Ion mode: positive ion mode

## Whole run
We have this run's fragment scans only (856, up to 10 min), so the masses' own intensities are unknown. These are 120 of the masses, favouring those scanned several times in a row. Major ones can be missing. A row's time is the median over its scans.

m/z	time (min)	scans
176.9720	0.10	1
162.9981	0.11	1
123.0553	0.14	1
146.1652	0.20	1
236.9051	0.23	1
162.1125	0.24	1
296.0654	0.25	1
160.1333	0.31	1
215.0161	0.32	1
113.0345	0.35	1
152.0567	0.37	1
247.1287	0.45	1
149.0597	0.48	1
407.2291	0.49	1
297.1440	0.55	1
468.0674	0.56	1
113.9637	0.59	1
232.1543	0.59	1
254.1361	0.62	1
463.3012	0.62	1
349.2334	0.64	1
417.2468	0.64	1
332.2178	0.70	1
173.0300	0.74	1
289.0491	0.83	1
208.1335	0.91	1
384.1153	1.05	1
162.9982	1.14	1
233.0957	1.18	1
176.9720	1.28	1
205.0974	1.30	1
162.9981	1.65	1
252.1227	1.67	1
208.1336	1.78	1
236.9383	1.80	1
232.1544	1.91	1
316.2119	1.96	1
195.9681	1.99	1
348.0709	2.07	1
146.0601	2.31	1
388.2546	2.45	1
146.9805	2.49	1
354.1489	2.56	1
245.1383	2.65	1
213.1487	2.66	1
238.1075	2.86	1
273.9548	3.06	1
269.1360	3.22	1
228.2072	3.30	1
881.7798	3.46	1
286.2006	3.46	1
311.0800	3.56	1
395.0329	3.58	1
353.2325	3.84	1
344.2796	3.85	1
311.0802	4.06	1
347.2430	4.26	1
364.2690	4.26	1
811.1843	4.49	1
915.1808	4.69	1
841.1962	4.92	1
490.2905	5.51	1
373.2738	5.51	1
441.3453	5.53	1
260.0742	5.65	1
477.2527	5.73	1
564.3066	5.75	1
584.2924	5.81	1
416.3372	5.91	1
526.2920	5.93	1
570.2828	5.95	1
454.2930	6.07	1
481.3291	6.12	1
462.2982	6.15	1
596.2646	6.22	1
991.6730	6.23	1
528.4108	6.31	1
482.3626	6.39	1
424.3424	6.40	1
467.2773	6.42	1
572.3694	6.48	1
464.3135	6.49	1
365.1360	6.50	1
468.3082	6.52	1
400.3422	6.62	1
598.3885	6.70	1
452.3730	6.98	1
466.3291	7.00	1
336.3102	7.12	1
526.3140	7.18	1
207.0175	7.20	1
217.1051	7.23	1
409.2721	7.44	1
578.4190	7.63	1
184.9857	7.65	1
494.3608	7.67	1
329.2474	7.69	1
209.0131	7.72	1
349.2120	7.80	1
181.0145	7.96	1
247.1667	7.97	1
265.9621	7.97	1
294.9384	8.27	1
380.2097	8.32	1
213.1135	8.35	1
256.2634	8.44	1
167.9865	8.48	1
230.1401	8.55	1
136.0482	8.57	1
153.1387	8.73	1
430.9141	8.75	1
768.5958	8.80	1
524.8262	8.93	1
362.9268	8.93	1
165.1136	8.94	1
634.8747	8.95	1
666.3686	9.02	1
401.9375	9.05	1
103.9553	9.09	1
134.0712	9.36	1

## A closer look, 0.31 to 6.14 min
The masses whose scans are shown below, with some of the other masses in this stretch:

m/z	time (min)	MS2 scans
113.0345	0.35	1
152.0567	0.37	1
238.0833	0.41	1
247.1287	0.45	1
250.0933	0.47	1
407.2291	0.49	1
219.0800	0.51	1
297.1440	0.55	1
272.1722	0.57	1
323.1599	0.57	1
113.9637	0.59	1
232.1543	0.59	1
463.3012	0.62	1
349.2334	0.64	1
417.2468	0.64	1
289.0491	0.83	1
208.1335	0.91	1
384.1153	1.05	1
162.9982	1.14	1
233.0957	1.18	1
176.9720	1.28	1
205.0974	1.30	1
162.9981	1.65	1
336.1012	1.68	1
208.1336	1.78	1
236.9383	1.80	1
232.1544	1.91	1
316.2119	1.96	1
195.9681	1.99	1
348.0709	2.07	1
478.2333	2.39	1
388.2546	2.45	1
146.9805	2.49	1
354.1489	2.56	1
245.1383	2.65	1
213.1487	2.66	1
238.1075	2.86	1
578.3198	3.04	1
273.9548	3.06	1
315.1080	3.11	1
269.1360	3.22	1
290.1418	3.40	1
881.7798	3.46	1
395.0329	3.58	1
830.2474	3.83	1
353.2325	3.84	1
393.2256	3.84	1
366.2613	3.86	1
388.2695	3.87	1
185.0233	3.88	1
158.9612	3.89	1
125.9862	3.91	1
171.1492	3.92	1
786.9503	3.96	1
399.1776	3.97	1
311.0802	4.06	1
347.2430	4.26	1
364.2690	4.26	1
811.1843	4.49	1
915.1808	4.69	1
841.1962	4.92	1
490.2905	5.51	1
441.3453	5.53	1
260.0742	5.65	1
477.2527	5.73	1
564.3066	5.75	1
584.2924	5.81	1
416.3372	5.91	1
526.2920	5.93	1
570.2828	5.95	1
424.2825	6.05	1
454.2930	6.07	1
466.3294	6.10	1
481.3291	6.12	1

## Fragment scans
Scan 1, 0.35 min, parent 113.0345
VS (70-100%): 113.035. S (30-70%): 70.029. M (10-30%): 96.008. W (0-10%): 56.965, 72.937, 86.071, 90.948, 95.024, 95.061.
Uracil, C4H4N2O2, [M+H]+, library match (level 2). SMILES O=c1cc[nH]c(=O)[nH]1 Regioisomers cannot be ruled out by MS2.
Assigned peaks: 70.029 C3H4NO+ | 95.024 C4H3N2O+ | 96.008 C4H2NO2+ | 113.035 precursor

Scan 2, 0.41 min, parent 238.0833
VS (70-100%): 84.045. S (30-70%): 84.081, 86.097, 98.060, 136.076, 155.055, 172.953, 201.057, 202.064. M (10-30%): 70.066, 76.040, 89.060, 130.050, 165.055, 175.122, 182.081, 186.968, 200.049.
Fragments with one fitting formula: 136.076 C8H10NO+, 130.050 C5H8NO3+, 98.060 C5H8NO+, 89.060 C4H9O2+, 86.097 C5H12N+, 84.081 C5H10N+, 84.045 C4H6NO+, 76.040 C2H6NO2+, 70.066 C4H8N+. Possible markers: 136.076 (tyrosine immonium), 89.060 (polyethylene glycol unit), 86.097 (leucine or isoleucine immonium).

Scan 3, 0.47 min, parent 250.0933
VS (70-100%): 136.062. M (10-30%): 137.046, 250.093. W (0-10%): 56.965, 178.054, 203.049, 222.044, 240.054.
Composition C10H12N5O3+; not identified further. This ion alone may not settle the call.
Assigned peaks: 136.062 C5H6N5+ | 137.046 C5H5N4O+ | 250.093 precursor

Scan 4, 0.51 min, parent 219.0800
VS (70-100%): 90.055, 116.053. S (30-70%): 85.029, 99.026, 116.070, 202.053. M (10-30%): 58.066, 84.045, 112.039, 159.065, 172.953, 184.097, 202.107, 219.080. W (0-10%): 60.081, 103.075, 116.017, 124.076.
Likely formula C8H14N2O3S ([M+H]+, ion C8H15N2O3S+). Likely class: Carboxylic acids and derivatives.
Assigned peaks: 58.066 C3H8N+ | 60.081 C3H10N+ | 84.045 C4H6NO+ | 85.029 C4H5O2+ | 90.055 C3H8NO2+ | 99.026 C5H7S+ | 103.075 C5H11O2+ | 112.039 C5H6NO2+ | 116.017 C4H6NOS+ | 116.053 C5H10NS+ | 116.070 C5H10NO2+ | 124.076 C7H10NO+ | 202.053 C8H12NO3S+ | 219.080 precursor
Possible structures for C8H14N2O3S [M+H]+ (probability): C=CCSCC(N)C(=O)NCC(=O)O (in silico) 0.08 | CC1(C)NC(C(=O)NCC(=O)O)CS1 (in silico) 0.04 | other 0.88

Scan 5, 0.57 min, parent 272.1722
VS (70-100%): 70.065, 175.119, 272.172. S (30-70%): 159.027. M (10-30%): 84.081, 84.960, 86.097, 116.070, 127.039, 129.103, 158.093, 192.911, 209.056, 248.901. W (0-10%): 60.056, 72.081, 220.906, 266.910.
Likely formula C11H21N5O3 ([M+H]+, ion C11H22N5O3+).
Assigned peaks: 70.065 C4H8N+ | 72.081 C4H10N+ | 84.081 C5H10N+ | 86.097 C5H12N+ | 116.070 C5H10NO2+ | 127.039 C6H7O3+ | 129.103 C6H13N2O+ | 158.093 C6H12N3O2+ | 175.119 C6H15N4O2+ | 272.172 precursor

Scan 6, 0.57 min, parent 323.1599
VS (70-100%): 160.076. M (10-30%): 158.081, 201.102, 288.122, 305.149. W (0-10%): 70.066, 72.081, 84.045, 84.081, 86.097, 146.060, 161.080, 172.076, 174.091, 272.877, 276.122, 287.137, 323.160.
Likely formula C16H22N2O5 ([M+H]+, ion C16H23N2O5+).
Assigned peaks: 70.066 C4H8N+ | 72.081 C4H10N+ | 84.045 C4H6NO+ | 146.060 C9H8NO+ | 158.081 C7H12NO3+ | 160.076 C10H10NO+ | 201.102 C12H13N2O+ | 288.122 C16H18NO4+ | 305.149 C16H21N2O4+ | 323.160 precursor
Possible structures for C16H22N2O5 [M+H]+ (probability): CC1OC(NCCc2c[nH]c3ccc(O)cc23)C(O)C(O)C1O (in silico) 0.07 | CC1OC(O)C(NCCc2c[nH]c3ccc(O)cc23)C(O)C1O (in silico) 0.05 | other 0.88

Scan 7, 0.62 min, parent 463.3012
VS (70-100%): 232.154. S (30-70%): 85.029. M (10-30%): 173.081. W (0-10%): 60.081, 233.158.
Composition C22H43N2O8+; not identified further.
Assigned peaks: 60.081 C3H10N+ | 85.029 C4H5O2+ | 173.081 C8H13O4+ | 232.154 C11H22NO4+

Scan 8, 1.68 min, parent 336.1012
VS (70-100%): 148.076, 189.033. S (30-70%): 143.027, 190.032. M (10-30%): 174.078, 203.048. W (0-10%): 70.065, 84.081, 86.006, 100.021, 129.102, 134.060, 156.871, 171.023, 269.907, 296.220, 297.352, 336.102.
Likely formula C15H17N3O4S ([M+H]+, ion C15H18N3O4S+). Likely class: Carboxylic acids and derivatives.
Assigned peaks: 70.065 C4H8N+ | 84.081 C5H10N+ | 86.006 C3H4NS+ | 100.021 C4H6NS+ | 129.102 C6H13N2O+ | 134.060 C8H8NO+ | 143.027 C5H7N2OS+ | 148.076 C9H10NO+ | 174.078 C10H10N2O+• | 190.032 C10H8NOS+ | 336.102 precursor
Possible structures for C15H17N3O4S [M+H]+ (probability): O=C(O)CNC(=O)C1CSC(Cc2c[nH]c3ccc(O)cc23)N1 (in silico) 0.23 | other 0.77

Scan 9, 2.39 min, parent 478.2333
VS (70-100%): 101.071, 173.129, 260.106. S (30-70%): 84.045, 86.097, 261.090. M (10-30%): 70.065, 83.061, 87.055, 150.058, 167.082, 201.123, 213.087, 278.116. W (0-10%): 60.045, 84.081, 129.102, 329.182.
Likely formula C19H35N5O7S ([M+H]+, ion C19H36N5O7S+). Likely class: Polypeptides.
Assigned peaks: 60.045 C2H6NO+ | 70.065 C4H8N+ | 83.061 C4H7N2+ | 84.045 C4H6NO+ | 84.081 C5H10N+ | 86.097 C5H12N+ | 87.055 C3H7N2O+ | 101.071 C4H9N2O+ | 129.102 C6H13N2O+ | 150.058 C5H12NO2S+ | 167.082 C8H11N2O2+ | 173.129 C8H17N2O2+ | 201.123 C9H17N2O3+ | 213.087 C9H13N2O4+ | 260.106 C10H18N3O3S+ | 278.116 C10H20N3O4S+ | 329.182 C14H25N4O5+
Possible structures for C19H35N5O7S [M+H]+ (probability): CSCCC(NC(=O)C(CCC(N)=O)NC(=O)C(CC(C)C)NC(=O)C(N)CO)C(=O)O (in silico) 0.08 | CCC(C)C(NC(=O)C(N)CO)C(=O)NC(CCC(N)=O)C(=O)NC(CCSC)C(=O)O (in silico) 0.06 | other 0.86

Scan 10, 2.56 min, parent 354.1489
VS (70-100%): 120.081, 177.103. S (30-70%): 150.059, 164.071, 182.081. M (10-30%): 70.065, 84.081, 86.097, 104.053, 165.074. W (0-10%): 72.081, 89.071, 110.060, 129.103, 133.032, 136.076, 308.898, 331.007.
Likely formula C16H23N3O4S ([M+H]+, ion C16H24N3O4S+).
Assigned peaks: 70.065 C4H8N+ | 72.081 C4H10N+ | 84.081 C5H10N+ | 86.097 C5H12N+ | 89.071 C3H9N2O+ | 104.053 C4H10NS+ | 110.060 C6H8NO+ | 120.081 C8H10N+ | 129.103 C6H13N2O+ | 133.032 C5H9O2S+ | 136.076 C8H10NO+ | 150.059 C5H12NO2S+ | 164.071 C9H10NO2+ | 177.103 C10H13N2O+ | 182.081 C9H12NO3+

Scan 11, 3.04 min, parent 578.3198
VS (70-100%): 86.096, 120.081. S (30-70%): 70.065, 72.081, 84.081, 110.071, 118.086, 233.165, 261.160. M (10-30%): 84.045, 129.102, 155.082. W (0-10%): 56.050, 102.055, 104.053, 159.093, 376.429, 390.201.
Likely formula C28H43N5O8 ([M+H]+, ion C28H44N5O8+). Likely class: Carboxylic acids and derivatives.
Assigned peaks: 56.050 C3H6N+ | 70.065 C4H8N+ | 72.081 C4H10N+ | 84.045 C4H6NO+ | 84.081 C5H10N+ | 86.096 C5H12N+ | 102.055 C4H8NO2+ | 110.071 C5H8N3+ | 118.086 C5H12NO2+ | 120.081 C8H10N+ | 129.102 C6H13N2O+ | 155.082 C7H11N2O2+ | 159.093 C10H11N2+ | 233.165 C14H21N2O+ | 261.160 C15H21N2O2+ | 390.201 C20H28N3O5+
Possible structures for C28H43N5O8 [M+H]+ (probability): CC(C)CC(NC(=O)C(N)Cc1ccccc1)C(=O)NC(CCC(=O)O)C(=O)NC(C)C(=O)NC(C(=O)O)C(C)C (in silico) 0.16 | other 0.84

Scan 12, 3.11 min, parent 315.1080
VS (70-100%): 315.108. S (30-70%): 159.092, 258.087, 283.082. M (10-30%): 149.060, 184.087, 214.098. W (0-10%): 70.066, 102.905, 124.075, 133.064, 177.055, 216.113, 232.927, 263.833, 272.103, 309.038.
Likely formula C15H14N4O4 ([M+H]+, ion C15H15N4O4+).
Assigned peaks: 70.066 C4H8N+ | 124.075 C7H10NO+ | 133.064 C9H9O+ | 149.060 C9H9O2+ | 159.092 C10H11N2+ | 177.055 C10H9O3+ | 184.087 C11H10N3+ | 214.098 C12H12N3O+ | 216.113 C12H14N3O+ | 258.087 C13H12N3O3+ | 272.103 C14H14N3O3+ | 283.082 C14H11N4O3+ | 315.108 precursor

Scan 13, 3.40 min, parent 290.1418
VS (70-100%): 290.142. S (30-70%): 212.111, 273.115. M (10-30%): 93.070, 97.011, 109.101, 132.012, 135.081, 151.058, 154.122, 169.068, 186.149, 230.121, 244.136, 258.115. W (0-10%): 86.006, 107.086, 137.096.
Likely formula C13H23NO4S ([M+H]+, ion C13H24NO4S+). Likely class: Carboxylic acids and derivatives.
Assigned peaks: 86.006 C3H4NS+ | 93.070 C7H9+ | 97.011 C5H5S+ | 107.086 C8H11+ | 109.101 C8H13+ | 132.012 C4H6NO2S+ | 135.081 C9H11O+ | 137.096 C9H13O+ | 151.058 C9H11S+ | 154.122 C9H16NO+ | 169.068 C9H13OS+ | 186.149 C10H20NO2+ | 212.111 C11H18NOS+ | 230.121 C11H20NO2S+ | 244.136 C12H22NO2S+ | 258.115 C12H20NO3S+ | 273.115 C13H21O4S+ | 290.142 precursor
Possible structures for C13H23NO4S [M+H]+ (probability): COC(=O)CCCCCCCC1NC(C(=O)O)CS1 (in silico) 0.19 | other 0.81

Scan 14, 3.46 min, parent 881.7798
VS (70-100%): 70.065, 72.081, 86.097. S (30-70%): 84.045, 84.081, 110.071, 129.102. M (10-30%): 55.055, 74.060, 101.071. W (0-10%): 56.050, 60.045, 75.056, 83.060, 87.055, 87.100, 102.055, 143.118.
Fragments with one fitting formula: 143.118 C7H15N2O+, 129.102 C6H13N2O+, 110.071 C5H8N3+, 102.055 C4H8NO2+, 101.071 C4H9N2O+, 87.055 C3H7N2O+, 86.097 C5H12N+, 84.081 C5H10N+, 84.045 C4H6NO+, 83.060 C4H7N2+, 75.056 C2H7N2O+, 74.060 C3H8NO+, 72.081 C4H10N+, 70.065 C4H8N+, 60.045 C2H6NO+, 56.050 C3H6N+, 55.055 C4H7+. Possible markers: 110.071 (histidine immonium), 86.097 (leucine or isoleucine immonium), 84.081 (lysine or pipecolate immonium).

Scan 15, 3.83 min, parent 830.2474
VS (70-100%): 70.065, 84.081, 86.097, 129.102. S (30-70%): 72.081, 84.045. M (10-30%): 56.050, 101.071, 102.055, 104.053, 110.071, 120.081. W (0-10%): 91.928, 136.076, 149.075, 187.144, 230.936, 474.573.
Fragments with one fitting formula: 136.076 C8H10NO+, 129.102 C6H13N2O+, 120.081 C8H10N+, 110.071 C5H8N3+, 102.055 C4H8NO2+, 101.071 C4H9N2O+, 86.097 C5H12N+, 84.081 C5H10N+, 84.045 C4H6NO+, 72.081 C4H10N+, 70.065 C4H8N+, 56.050 C3H6N+. Possible markers: 120.081 (phenylalanine immonium), 110.071 (histidine immonium), 86.097 (leucine or isoleucine immonium).

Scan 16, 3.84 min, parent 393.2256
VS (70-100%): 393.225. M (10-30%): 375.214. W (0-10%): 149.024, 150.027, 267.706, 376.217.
Likely formula C20H34O6 ([M+Na]+, ion C20H34NaO6+).
Assigned peaks: 149.024 C8H5O3+ | 375.214 C20H32NaO5+ | 393.225 precursor
Possible structures for C20H34O6 [M+Na]+ (probability): 6-keto-PGF1a, CCCCCC(O)C=CC1C(O)CC(O)C1CC(=O)CCCCC(=O)O 0.13 | 19R-Hydroxy-PGE1, CC(O)CCCC(O)C=CC1C(O)CC(=O)C1CCCCCCC(=O)O 0.06 | O=C(O)CCCCCCC1OC1CCC1OC1CCCCCCC(=O)O 0.05 | 19-hydroxyprostaglandin H1, CC(O)CCCC(O)C=CC1C2CC(OO2)C1CCCCCCC(=O)O 0.04 | other 0.72

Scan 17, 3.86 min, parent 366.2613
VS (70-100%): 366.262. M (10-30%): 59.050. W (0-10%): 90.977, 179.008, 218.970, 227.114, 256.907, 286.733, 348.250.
Composition C19H37NNaO4+; not identified further. This ion alone may not settle the call.

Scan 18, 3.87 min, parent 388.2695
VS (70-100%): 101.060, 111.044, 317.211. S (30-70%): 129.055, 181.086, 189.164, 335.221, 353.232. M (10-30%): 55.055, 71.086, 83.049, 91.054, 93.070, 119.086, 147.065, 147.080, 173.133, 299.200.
Appears at about the same time as scan 16, and together they fit one molecule, C20H34O6, as [M+Na]+ there and [M+NH4]+ here. Tentatively 6-keto-PGF1a, CCCCCC(O)C=CC1C(O)CC(O)C1CC(=O)CCCCC(=O)O (C20H34O6, [M+NH4]+).
Assigned peaks: 55.055 C4H7+ | 71.086 C5H11+ | 83.049 C5H7O+ | 91.054 C7H7+ | 93.070 C7H9+ | 101.060 C5H9O2+ | 111.044 C6H7O2+ | 119.086 C9H11+ | 129.055 C6H9O3+ | 147.065 C6H11O4+ | 147.080 C10H11O+ | 173.133 C13H17+ | 181.086 C10H13O3+ | 189.164 C14H21+ | 299.200 C20H27O2+ | 317.211 C20H29O3+ | 335.221 C20H31O4+ | 353.232 C20H33O5+
Possible structures for C20H34O6 [M+NH4]+ (probability): 6-keto-PGF1a, CCCCCC(O)C=CC1C(O)CC(O)C1CC(=O)CCCCC(=O)O 0.60 | CCCCCC(O)C=CC1C(O)CC2OC(C(O)CCCC(=O)O)CC21 0.05 | CCCCCC=CCC(O)C=CC(O)C1CC(O)C(CCCC(=O)O)O1 0.04 | other 0.31

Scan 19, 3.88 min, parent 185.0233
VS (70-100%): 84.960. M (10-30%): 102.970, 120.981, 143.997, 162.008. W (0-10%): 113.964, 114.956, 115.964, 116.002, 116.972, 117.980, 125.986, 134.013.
Reads as calcium adduct ion (CaC5H9N2O3+).

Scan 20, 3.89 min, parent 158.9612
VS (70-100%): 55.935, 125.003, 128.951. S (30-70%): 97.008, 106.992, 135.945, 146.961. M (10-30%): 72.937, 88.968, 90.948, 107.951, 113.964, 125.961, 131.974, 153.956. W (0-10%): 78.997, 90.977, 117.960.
Reads as inorganic or metal-containing ion.

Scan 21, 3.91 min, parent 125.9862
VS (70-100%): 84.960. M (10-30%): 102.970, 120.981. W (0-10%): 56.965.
Reads as calcium adduct ion (CaC3H4NO2+).

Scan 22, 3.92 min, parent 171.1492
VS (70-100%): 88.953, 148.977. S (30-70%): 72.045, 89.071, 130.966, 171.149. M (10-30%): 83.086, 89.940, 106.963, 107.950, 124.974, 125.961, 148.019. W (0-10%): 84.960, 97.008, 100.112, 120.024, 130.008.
Likely formula C9H18N2O ([M+H]+, ion C9H19N2O+). Much of the strong signal is not assigned to this ion.

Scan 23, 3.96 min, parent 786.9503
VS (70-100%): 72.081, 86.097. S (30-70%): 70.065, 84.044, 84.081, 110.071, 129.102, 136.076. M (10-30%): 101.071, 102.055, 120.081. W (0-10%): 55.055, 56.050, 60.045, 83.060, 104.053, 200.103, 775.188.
Fragments with one fitting formula: 136.076 C8H10NO+, 129.102 C6H13N2O+, 120.081 C8H10N+, 110.071 C5H8N3+, 102.055 C4H8NO2+, 101.071 C4H9N2O+, 86.097 C5H12N+, 84.081 C5H10N+, 84.044 C4H6NO+, 72.081 C4H10N+, 70.065 C4H8N+, 60.045 C2H6NO+, 56.050 C3H6N+, 55.055 C4H7+. Possible markers: 136.076 (tyrosine immonium), 120.081 (phenylalanine immonium), 110.071 (histidine immonium).

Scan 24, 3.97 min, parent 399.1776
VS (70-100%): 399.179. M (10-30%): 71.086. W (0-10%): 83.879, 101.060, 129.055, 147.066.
Ion formula probably C21H28NaO6+. This scan alone may not settle the call.
Assigned peaks: 71.086 C5H11+ | 101.060 C5H9O2+ | 129.055 C6H9O3+ | 147.066 C6H11O4+ | 399.179 precursor

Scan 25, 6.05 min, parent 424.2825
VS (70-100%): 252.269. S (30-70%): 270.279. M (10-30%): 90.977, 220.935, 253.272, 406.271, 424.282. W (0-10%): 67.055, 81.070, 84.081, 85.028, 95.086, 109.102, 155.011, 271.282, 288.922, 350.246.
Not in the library, but it fragments like LPE O-16:1 offset by -14.0157 = -CH2. (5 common, 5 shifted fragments) Formula C20H42NO6P, [M+H]+. The link is tentative.
Assigned peaks: 67.055 C5H7+ | 81.070 C6H9+ | 84.081 C5H10N+ | 95.086 C7H11+ | 155.011 C3H8O5P+ | 252.269 C17H34N+ | 270.279 C17H36NO+ | 350.246 C17H37NO4P+ | 406.271 C20H41NO5P+ | 424.282 precursor

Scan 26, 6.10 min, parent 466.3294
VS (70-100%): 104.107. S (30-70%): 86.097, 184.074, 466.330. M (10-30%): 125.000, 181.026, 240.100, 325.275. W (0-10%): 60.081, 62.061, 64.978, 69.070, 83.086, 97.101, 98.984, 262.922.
Lipid LPC O-15:1 (C23H48NO6P, [M+H]+); chains and positions are not fixed.
Assigned peaks: 60.081 C3H10N+ | 62.061 C2H8NO+ | 86.097 C5H12N+ | 104.107 C5H14NO+ | 125.000 C2H6O4P+ | 181.026 C5H10O5P+ | 184.074 C5H15NO4P+ | 240.100 C8H19NO5P+ | 466.330 precursor

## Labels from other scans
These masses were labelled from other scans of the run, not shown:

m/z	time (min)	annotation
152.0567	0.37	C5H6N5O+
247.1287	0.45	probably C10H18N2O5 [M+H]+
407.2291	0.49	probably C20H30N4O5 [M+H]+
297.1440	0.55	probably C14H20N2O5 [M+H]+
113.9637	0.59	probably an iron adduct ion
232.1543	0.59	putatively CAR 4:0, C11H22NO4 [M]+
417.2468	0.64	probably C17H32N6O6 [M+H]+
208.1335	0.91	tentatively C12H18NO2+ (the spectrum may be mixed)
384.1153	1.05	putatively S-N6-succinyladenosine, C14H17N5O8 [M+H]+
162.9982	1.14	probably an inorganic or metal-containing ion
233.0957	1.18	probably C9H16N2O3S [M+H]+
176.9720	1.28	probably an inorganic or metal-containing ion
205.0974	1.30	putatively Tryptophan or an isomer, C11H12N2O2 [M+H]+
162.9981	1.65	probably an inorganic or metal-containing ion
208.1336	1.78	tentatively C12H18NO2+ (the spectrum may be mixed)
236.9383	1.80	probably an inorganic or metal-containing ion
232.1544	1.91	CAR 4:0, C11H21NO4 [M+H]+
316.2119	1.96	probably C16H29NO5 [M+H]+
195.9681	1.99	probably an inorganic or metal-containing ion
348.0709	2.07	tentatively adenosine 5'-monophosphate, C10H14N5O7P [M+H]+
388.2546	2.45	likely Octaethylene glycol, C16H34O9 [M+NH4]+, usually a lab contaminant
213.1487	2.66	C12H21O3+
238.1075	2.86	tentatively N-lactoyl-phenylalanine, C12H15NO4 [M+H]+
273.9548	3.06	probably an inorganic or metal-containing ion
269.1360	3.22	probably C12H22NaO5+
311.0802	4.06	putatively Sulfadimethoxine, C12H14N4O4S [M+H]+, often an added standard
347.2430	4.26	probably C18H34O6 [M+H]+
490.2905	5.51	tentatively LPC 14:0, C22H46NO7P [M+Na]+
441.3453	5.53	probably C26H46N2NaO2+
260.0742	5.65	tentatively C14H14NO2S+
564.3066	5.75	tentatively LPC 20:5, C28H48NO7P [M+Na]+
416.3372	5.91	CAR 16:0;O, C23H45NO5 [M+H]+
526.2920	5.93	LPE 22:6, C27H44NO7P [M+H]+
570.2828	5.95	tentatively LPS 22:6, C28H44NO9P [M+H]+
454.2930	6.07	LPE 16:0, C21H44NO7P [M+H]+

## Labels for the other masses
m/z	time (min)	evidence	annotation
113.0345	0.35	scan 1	putatively Uracil, C4H4N2O2 [M+H]+
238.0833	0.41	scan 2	unassigned
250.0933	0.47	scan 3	probably C10H12N5O3+
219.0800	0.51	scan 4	probably C8H14N2O3S [M+H]+
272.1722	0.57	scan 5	probably C11H21N5O3 [M+H]+
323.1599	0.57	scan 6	probably C16H22N2O5 [M+H]+
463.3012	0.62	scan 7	C22H43N2O8+
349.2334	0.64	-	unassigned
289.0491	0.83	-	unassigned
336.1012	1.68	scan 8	probably C15H17N3O4S [M+H]+
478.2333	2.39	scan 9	probably C19H35N5O7S [M+H]+
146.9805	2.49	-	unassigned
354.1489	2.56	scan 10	probably C16H23N3O4S [M+H]+
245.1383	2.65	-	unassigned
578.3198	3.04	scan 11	probably C28H43N5O8 [M+H]+
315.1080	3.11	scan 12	probably C15H14N4O4 [M+H]+
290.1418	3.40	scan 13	probably C13H23NO4S [M+H]+
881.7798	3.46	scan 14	unassigned
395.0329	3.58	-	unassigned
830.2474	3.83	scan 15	unassigned
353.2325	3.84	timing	probably [M+H-H2O]+ of the molecule that gives 388.2695 (tentatively 6-keto-PGF1a)
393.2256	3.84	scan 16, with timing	probably [M+Na]+ of the molecule that gives 388.2695 (tentatively 6-keto-PGF1a)
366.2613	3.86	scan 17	probably C19H37NNaO4+
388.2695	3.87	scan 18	tentatively 6-keto-PGF1a, C20H34O6 [M+NH4]+
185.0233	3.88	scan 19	probably a calcium adduct ion
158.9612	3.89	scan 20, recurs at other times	probably an inorganic or metal-containing ion (perhaps background, or a peak's tail)
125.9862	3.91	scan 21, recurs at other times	probably a calcium adduct ion (perhaps background, or a peak's tail)
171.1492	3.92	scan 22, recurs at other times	probably C9H18N2O [M+H]+ (the spectrum may be mixed) (perhaps background, or a peak's tail)
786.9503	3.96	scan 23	unassigned
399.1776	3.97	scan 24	tentatively C21H28NaO6+
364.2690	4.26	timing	probably [M+NH4]+ of the molecule that gives 347.2430 (C18H34O6)
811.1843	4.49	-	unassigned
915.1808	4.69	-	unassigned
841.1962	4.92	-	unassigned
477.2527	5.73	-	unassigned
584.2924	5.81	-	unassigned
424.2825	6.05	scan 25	probably C20H42NO6P [M+H]+
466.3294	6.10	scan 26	LPC O-15:1, C23H48NO6P [M+H]+
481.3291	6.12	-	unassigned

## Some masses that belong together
- At 3.87 min, 3 masses probably come from one molecule, tentatively 6-keto-PGF1a (C20H34O6): 388.2695 [M+NH4]+, 393.2256 [M+Na]+ and 353.2325 [M+H-H2O]+.
- At 4.26 min, 2 masses probably come from one molecule, C18H34O6: 347.2430 [M+H]+ and 364.2690 [M+NH4]+.